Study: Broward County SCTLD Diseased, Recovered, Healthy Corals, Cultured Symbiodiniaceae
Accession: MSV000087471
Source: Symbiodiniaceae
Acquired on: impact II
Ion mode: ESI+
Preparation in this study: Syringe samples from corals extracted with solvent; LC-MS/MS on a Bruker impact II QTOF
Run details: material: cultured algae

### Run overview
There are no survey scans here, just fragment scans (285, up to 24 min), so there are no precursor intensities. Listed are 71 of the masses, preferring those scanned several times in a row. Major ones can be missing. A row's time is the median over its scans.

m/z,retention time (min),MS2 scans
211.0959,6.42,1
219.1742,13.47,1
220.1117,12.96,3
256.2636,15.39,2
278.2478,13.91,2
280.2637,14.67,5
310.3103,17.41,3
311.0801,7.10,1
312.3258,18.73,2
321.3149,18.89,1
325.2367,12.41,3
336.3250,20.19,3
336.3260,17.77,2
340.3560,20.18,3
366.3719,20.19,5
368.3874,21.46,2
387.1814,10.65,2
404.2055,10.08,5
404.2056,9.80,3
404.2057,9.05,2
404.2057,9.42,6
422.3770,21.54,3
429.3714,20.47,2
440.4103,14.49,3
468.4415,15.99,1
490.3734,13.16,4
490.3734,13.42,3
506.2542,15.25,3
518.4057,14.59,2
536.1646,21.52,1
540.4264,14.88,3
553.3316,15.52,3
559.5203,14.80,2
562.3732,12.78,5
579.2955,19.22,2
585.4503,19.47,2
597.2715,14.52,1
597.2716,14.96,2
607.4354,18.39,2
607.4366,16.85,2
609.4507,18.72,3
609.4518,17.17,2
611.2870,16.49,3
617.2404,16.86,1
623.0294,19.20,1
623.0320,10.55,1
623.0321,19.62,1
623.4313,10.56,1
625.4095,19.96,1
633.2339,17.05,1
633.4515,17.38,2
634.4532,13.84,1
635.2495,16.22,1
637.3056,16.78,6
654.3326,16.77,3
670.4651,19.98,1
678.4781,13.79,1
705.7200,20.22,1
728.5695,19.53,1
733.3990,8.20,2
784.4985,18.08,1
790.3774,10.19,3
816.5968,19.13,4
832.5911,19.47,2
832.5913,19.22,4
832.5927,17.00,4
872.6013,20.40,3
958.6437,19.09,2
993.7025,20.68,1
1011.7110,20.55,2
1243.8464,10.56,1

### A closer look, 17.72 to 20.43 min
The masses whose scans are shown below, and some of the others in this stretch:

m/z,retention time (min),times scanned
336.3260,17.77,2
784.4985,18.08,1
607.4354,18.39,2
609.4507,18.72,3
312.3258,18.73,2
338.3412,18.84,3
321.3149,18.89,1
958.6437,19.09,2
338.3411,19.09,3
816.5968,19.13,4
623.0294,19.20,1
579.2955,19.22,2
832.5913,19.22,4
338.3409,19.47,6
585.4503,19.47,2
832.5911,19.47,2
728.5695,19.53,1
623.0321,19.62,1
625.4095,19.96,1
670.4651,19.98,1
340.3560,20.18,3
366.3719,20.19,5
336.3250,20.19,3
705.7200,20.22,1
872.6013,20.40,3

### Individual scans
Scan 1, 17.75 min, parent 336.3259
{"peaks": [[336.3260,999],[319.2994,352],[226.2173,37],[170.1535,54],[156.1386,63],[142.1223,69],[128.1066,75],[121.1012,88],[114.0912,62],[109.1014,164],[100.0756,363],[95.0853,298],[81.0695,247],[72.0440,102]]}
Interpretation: A weak lead: FA 22:2 amide, C22H41NO, [M+H]+.
Peak assignments: 336.3260 precursor; 319.2994 C22H39O+; 226.2173 C14H28NO+; 170.1535 C10H20NO+; 156.1386 C9H18NO+; 142.1223 C8H16NO+; 128.1066 C7H14NO+; 121.1012 C9H13+; 114.0912 C6H12NO+; 109.1014 C8H13+; 100.0756 C5H10NO+; 95.0853 C7H11+; 81.0695 C6H9+; 72.0440 C3H6NO+

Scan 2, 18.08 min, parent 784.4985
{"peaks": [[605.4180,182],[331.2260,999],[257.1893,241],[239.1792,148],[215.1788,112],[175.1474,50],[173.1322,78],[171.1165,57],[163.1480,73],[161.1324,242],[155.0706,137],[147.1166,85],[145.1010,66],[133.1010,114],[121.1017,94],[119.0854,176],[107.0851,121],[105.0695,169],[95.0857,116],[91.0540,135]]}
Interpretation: Fragments are those of a monogalactosyldiacylglycerol. Mass fits MGDG 18:5_18:5, C45H66O10, as [M+NH4]+.
Peak assignments: 605.4180 C39H57O5+; 331.2260 C21H31O3+; 257.1893 C18H25O+; 239.1792 C18H23+; 215.1788 C16H23+; 175.1474 C13H19+; 173.1322 C13H17+; 171.1165 C13H15+; 163.1480 C12H19+; 161.1324 C12H17+; 155.0706 C8H11O3+; 147.1166 C11H15+; 145.1010 C11H13+; 133.1010 C10H13+; 121.1017 C9H13+; 119.0854 C9H11+; 107.0851 C8H11+; 105.0695 C8H9+; 95.0857 C7H11+; 91.0540 C7H7+

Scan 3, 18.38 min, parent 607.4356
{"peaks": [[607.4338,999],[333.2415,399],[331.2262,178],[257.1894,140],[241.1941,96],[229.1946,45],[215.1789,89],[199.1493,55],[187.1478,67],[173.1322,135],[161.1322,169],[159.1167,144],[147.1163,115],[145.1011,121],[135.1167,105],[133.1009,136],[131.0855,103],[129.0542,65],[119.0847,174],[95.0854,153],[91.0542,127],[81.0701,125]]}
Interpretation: Tentative composition C39H59O5+.
Peak assignments: 607.4338 precursor; 333.2415 C21H33O3+; 331.2262 C21H31O3+; 257.1894 C18H25O+; 241.1941 C18H25+; 229.1946 C17H25+; 215.1789 C16H23+; 199.1493 C15H19+; 187.1478 C14H19+; 173.1322 C13H17+; 161.1322 C12H17+; 159.1167 C12H15+; 147.1163 C11H15+; 145.1011 C11H13+; 135.1167 C10H15+; 133.1009 C10H13+; 131.0855 C10H11+; 129.0542 C6H9O3+; 119.0847 C9H11+; 95.0854 C7H11+; 91.0542 C7H7+; 81.0701 C6H9+

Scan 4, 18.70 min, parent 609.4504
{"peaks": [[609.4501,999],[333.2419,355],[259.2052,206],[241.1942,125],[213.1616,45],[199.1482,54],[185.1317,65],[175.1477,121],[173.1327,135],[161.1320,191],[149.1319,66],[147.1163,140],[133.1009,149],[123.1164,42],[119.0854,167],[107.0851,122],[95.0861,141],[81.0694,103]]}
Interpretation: Tentative composition C39H61O5+.
Peak assignments: 609.4501 precursor; 333.2419 C21H33O3+; 259.2052 C18H27O+; 241.1942 C18H25+; 213.1616 C16H21+; 199.1482 C15H19+; 185.1317 C14H17+; 175.1477 C13H19+; 173.1327 C13H17+; 161.1320 C12H17+; 149.1319 C11H17+; 147.1163 C11H15+; 133.1009 C10H13+; 123.1164 C9H15+; 119.0854 C9H11+; 107.0851 C8H11+; 95.0861 C7H11+; 81.0694 C6H9+

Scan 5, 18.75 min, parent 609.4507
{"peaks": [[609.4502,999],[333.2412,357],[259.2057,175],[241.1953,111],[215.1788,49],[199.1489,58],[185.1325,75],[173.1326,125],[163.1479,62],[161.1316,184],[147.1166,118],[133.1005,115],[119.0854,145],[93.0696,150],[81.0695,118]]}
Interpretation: Tentative composition C39H61O5+.
Peak assignments: 609.4502 precursor; 333.2412 C21H33O3+; 259.2057 C18H27O+; 241.1953 C18H25+; 215.1788 C16H23+; 199.1489 C15H19+; 185.1325 C14H17+; 173.1326 C13H17+; 163.1479 C12H19+; 161.1316 C12H17+; 147.1166 C11H15+; 133.1005 C10H13+; 119.0854 C9H11+; 93.0696 C7H9+; 81.0695 C6H9+

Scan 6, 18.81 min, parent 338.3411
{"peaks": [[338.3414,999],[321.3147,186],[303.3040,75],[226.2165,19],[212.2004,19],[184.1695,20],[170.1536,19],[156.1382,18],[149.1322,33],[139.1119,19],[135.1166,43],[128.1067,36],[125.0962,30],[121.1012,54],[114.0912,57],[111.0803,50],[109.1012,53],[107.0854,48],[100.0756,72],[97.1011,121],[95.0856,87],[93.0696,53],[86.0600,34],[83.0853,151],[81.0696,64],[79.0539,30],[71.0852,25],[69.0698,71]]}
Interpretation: Ion C22H44NO+, likely [M+H]+ of C22H43NO; structure open. Likely class: Fatty Acyls.
Peak assignments: 338.3414 precursor; 321.3147 C22H41O+; 303.3040 C22H39+; 226.2165 C14H28NO+; 212.2004 C13H26NO+; 184.1695 C11H22NO+; 170.1536 C10H20NO+; 156.1382 C9H18NO+; 149.1322 C11H17+; 139.1119 C9H15O+; 135.1166 C10H15+; 128.1067 C7H14NO+; 125.0962 C8H13O+; 121.1012 C9H13+; 114.0912 C6H12NO+; 111.0803 C7H11O+; 109.1012 C8H13+; 107.0854 C8H11+; 100.0756 C5H10NO+; 97.1011 C7H13+; 95.0856 C7H11+; 93.0696 C7H9+; 86.0600 C4H8NO+; 83.0853 C6H11+; 81.0696 C6H9+; 79.0539 C6H7+; 71.0852 C5H11+; 69.0698 C5H9+

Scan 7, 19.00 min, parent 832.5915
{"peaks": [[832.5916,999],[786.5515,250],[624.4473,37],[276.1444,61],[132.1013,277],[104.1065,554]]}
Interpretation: Mass differences fit C2H6O to 786.5515. Low-mass fragments fit 104.1065 C5H14NO+. Possible markers: 104.1065 (choline). No formula scored well. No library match.

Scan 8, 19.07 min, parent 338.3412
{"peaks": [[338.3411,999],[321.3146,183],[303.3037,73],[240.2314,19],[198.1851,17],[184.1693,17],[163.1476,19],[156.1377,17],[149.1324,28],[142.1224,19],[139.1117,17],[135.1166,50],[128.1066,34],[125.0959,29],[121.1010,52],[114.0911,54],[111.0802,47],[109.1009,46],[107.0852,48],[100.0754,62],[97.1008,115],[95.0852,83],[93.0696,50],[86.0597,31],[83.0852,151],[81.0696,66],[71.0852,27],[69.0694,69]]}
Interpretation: Ion C22H44NO+, likely [M+H]+ of C22H43NO; structure open.
Peak assignments: 338.3411 precursor; 321.3146 C22H41O+; 303.3037 C22H39+; 240.2314 C15H30NO+; 198.1851 C12H24NO+; 184.1693 C11H22NO+; 163.1476 C12H19+; 156.1377 C9H18NO+; 149.1324 C11H17+; 142.1224 C8H16NO+; 139.1117 C9H15O+; 135.1166 C10H15+; 128.1066 C7H14NO+; 125.0959 C8H13O+; 121.1010 C9H13+; 114.0911 C6H12NO+; 111.0802 C7H11O+; 109.1009 C8H13+; 107.0852 C8H11+; 100.0754 C5H10NO+; 97.1008 C7H13+; 95.0852 C7H11+; 93.0696 C7H9+; 86.0597 C4H8NO+; 83.0852 C6H11+; 81.0696 C6H9+; 71.0852 C5H11+; 69.0694 C5H9+

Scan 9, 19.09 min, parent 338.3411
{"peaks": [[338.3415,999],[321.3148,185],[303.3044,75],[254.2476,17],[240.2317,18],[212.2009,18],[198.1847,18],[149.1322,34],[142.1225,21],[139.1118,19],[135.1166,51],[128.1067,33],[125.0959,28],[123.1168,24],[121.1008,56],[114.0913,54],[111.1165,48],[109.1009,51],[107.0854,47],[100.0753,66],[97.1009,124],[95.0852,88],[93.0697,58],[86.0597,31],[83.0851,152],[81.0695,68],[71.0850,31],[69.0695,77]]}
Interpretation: Ion C22H44NO+, likely [M+H]+ of C22H43NO; structure open. Likely class: Fatty Acyls.
Peak assignments: 338.3415 precursor; 321.3148 C22H41O+; 303.3044 C22H39+; 254.2476 C16H32NO+; 240.2317 C15H30NO+; 212.2009 C13H26NO+; 198.1847 C12H24NO+; 149.1322 C11H17+; 142.1225 C8H16NO+; 139.1118 C9H15O+; 135.1166 C10H15+; 128.1067 C7H14NO+; 125.0959 C8H13O+; 123.1168 C9H15+; 121.1008 C9H13+; 114.0913 C6H12NO+; 111.1165 C8H15+; 109.1009 C8H13+; 107.0854 C8H11+; 100.0753 C5H10NO+; 97.1009 C7H13+; 95.0852 C7H11+; 93.0697 C7H9+; 86.0597 C4H8NO+; 83.0851 C6H11+; 81.0695 C6H9+; 71.0850 C5H11+; 69.0695 C5H9+

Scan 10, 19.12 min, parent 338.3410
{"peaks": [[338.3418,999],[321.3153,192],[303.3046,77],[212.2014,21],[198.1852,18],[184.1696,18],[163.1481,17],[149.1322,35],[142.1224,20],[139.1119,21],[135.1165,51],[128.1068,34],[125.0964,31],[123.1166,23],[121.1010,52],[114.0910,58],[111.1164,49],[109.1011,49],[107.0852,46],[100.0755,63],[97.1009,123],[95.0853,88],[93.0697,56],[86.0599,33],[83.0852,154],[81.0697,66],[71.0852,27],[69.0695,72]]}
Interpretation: Ion C22H44NO+, likely [M+H]+ of C22H43NO; structure open. Likely class: Fatty Acyls.
Peak assignments: 338.3418 precursor; 321.3153 C22H41O+; 303.3046 C22H39+; 212.2014 C13H26NO+; 198.1852 C12H24NO+; 184.1696 C11H22NO+; 163.1481 C12H19+; 149.1322 C11H17+; 142.1224 C8H16NO+; 139.1119 C9H15O+; 135.1165 C10H15+; 128.1068 C7H14NO+; 125.0964 C8H13O+; 123.1166 C9H15+; 121.1010 C9H13+; 114.0910 C6H12NO+; 111.1164 C8H15+; 109.1011 C8H13+; 107.0852 C8H11+; 100.0755 C5H10NO+; 97.1009 C7H13+; 95.0853 C7H11+; 93.0697 C7H9+; 86.0599 C4H8NO+; 83.0852 C6H11+; 81.0697 C6H9+; 71.0852 C5H11+; 69.0695 C5H9+

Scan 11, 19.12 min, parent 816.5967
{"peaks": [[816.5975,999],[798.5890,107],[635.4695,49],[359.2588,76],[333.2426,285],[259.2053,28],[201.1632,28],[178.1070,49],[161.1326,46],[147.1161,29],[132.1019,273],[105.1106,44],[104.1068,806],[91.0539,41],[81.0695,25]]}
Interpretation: Mass differences fit H2O to 798.5890. Low-mass fragments fit 161.1326 C12H17+, 104.1068 C5H14NO+, 91.0539 C7H7+. Possible markers: 104.1068 (choline). No formula scored well. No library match.

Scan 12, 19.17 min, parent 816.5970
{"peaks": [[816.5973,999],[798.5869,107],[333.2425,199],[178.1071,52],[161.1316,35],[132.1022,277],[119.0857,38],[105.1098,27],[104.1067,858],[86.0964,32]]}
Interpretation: Mass differences fit H2O to 798.5869. Low-mass fragments fit 104.1067 C5H14NO+. Possible markers: 104.1067 (choline). No formula scored well. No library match.

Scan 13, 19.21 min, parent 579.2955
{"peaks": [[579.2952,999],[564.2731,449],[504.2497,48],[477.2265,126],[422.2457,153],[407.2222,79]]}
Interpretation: Formula candidates: C34H43O8+, score 0.19. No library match.

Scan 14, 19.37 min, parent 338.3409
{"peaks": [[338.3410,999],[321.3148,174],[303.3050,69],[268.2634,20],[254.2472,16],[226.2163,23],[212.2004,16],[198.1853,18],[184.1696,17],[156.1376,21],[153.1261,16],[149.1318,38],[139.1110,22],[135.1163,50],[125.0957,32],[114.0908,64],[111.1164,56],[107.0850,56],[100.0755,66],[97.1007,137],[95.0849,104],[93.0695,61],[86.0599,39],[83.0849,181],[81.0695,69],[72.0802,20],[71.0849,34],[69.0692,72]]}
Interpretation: Ion C22H44NO+, likely [M+H]+ of C22H43NO; structure open.
Peak assignments: 338.3410 precursor; 321.3148 C22H41O+; 303.3050 C22H39+; 268.2634 C17H34NO+; 254.2472 C16H32NO+; 226.2163 C14H28NO+; 212.2004 C13H26NO+; 198.1853 C12H24NO+; 184.1696 C11H22NO+; 156.1376 C9H18NO+; 153.1261 C10H17O+; 149.1318 C11H17+; 139.1110 C9H15O+; 135.1163 C10H15+; 125.0957 C8H13O+; 114.0908 C6H12NO+; 111.1164 C8H15+; 107.0850 C8H11+; 100.0755 C5H10NO+; 97.1007 C7H13+; 95.0849 C7H11+; 93.0695 C7H9+; 86.0599 C4H8NO+; 83.0849 C6H11+; 81.0695 C6H9+; 72.0802 C4H10N+; 71.0849 C5H11+; 69.0692 C5H9+

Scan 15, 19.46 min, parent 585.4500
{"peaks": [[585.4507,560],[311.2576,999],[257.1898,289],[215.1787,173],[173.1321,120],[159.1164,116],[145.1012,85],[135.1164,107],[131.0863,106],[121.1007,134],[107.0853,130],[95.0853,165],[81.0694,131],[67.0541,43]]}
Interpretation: Low-mass fragments fit 173.1321 C13H17+, 159.1164 C12H15+, 145.1012 C11H13+, 135.1164 C10H15+, 131.0863 C10H11+, 121.1007 C9H13+, 107.0853 C8H11+, 95.0853 C7H11+, 81.0694 C6H9+. Formula candidates: C37H61O5+, score 0.44. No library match.

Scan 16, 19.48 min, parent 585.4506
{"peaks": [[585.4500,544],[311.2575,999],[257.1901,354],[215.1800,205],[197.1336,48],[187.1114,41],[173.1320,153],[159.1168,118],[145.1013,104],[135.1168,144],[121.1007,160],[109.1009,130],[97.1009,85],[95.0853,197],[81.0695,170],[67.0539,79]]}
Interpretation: Formula candidates: C37H61O5+, score 0.62. Assuming C37H61O5+: fragment formulas: 311.2575 C19H35O3+, 257.1901 C18H25O+, 215.1800 C16H23+, 197.1336 C15H17+, 187.1114 C13H15O+, 173.1320 C13H17+, 159.1168 C12H15+, 145.1013 C11H13+, 135.1168 C10H15+, 121.1007 C9H13+, 109.1009 C8H13+, 97.1009 C7H13+, 95.0853 C7H11+, 81.0695 C6H9+, 67.0539 C5H7+. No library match.

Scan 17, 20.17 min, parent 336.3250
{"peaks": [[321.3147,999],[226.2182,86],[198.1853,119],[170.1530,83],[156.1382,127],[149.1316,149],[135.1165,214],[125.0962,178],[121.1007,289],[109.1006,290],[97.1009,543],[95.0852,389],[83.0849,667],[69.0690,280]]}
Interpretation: Tentative composition C22H42NO+.
Peak assignments: 198.1853 C12H24NO+; 170.1530 C10H20NO+; 156.1382 C9H18NO+; 149.1316 C11H17+; 135.1165 C10H15+; 125.0962 C8H13O+; 121.1007 C9H13+; 109.1006 C8H13+; 97.1009 C7H13+; 95.0852 C7H11+; 83.0849 C6H11+; 69.0690 C5H9+

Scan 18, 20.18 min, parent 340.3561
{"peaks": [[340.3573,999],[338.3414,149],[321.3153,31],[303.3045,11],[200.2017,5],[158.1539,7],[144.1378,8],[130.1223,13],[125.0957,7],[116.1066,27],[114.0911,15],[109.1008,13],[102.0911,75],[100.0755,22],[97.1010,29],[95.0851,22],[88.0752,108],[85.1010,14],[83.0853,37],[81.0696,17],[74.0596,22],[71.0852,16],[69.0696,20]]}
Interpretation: Composition C22H46NO+; not identified further.
Peak assignments: 340.3573 precursor; 158.1539 C9H20NO+; 144.1378 C8H18NO+; 130.1223 C7H16NO+; 125.0957 C8H13O+; 116.1066 C6H14NO+; 114.0911 C6H12NO+; 109.1008 C8H13+; 102.0911 C5H12NO+; 100.0755 C5H10NO+; 97.1010 C7H13+; 95.0851 C7H11+; 88.0752 C4H10NO+; 85.1010 C6H13+; 83.0853 C6H11+; 81.0696 C6H9+; 74.0596 C3H8NO+; 71.0852 C5H11+; 69.0696 C5H9+

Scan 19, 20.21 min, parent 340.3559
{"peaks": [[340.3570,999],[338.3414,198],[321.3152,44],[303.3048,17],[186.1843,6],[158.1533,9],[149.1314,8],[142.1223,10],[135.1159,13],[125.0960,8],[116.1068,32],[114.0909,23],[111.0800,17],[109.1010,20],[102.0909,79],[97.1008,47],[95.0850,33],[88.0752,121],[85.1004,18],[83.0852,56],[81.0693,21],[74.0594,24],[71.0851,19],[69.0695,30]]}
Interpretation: Composition C22H46NO+; not identified further.
Peak assignments: 340.3570 precursor; 158.1533 C9H20NO+; 142.1223 C8H16NO+; 135.1159 C10H15+; 125.0960 C8H13O+; 116.1068 C6H14NO+; 114.0909 C6H12NO+; 111.0800 C7H11O+; 109.1010 C8H13+; 102.0909 C5H12NO+; 97.1008 C7H13+; 95.0850 C7H11+; 88.0752 C4H10NO+; 85.1004 C6H13+; 83.0852 C6H11+; 81.0693 C6H9+; 74.0594 C3H8NO+; 71.0851 C5H11+; 69.0695 C5H9+

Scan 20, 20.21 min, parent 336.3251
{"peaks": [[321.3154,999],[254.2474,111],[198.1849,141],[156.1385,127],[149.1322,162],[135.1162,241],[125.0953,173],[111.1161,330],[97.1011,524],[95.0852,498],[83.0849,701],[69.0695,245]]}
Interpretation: Tentative composition C22H42NO+.
Peak assignments: 254.2474 C16H32NO+; 198.1849 C12H24NO+; 156.1385 C9H18NO+; 149.1322 C11H17+; 135.1162 C10H15+; 125.0953 C8H13O+; 111.1161 C8H15+; 97.1011 C7H13+; 95.0852 C7H11+; 83.0849 C6H11+; 69.0695 C5H9+

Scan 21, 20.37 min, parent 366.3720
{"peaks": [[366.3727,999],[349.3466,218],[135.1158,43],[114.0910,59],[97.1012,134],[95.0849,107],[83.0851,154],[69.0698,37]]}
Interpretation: Ion C24H48NO+, likely [M+H]+ of C24H47NO; structure open.
Peak assignments: 366.3727 precursor; 349.3466 C24H45O+; 135.1158 C10H15+; 114.0910 C6H12NO+; 97.1012 C7H13+; 95.0849 C7H11+; 83.0851 C6H11+; 69.0698 C5H9+

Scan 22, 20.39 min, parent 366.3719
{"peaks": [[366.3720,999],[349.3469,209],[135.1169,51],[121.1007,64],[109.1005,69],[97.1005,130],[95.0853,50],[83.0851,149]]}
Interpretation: Composition C24H48NO+; not identified further.
Peak assignments: 366.3720 precursor; 349.3469 C24H45O+; 135.1169 C10H15+; 121.1007 C9H13+; 109.1005 C8H13+; 97.1005 C7H13+; 95.0853 C7H11+; 83.0851 C6H11+

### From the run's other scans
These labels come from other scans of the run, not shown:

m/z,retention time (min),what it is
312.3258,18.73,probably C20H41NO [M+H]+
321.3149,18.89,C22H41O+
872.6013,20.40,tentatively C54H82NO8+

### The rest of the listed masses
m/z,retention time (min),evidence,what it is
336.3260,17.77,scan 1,"tentatively FA 22:2 amide, C22H41NO [M+H]+, usually a lab contaminant"
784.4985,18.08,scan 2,"MGDG 18:5_18:5, C45H66O10 [M+NH4]+"
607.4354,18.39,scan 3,tentatively C39H59O5+
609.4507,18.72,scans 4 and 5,tentatively C39H61O5+
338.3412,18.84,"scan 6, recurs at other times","probably C22H43NO [M+H]+ (perhaps background, or a peak's tail)"
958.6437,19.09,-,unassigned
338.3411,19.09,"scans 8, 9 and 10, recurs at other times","probably C22H43NO [M+H]+ (perhaps background, or a peak's tail)"
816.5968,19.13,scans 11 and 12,unassigned
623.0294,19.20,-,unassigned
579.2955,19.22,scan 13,unassigned
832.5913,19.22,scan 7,unassigned
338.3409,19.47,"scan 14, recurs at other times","probably C22H43NO [M+H]+ (perhaps background, or a peak's tail)"
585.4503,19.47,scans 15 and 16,unassigned
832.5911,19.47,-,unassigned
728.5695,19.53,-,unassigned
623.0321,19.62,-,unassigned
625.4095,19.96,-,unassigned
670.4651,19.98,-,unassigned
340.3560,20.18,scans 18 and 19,C22H46NO+
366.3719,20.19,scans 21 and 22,probably C24H47NO [M+H]+
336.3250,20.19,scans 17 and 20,tentatively C22H42NO+
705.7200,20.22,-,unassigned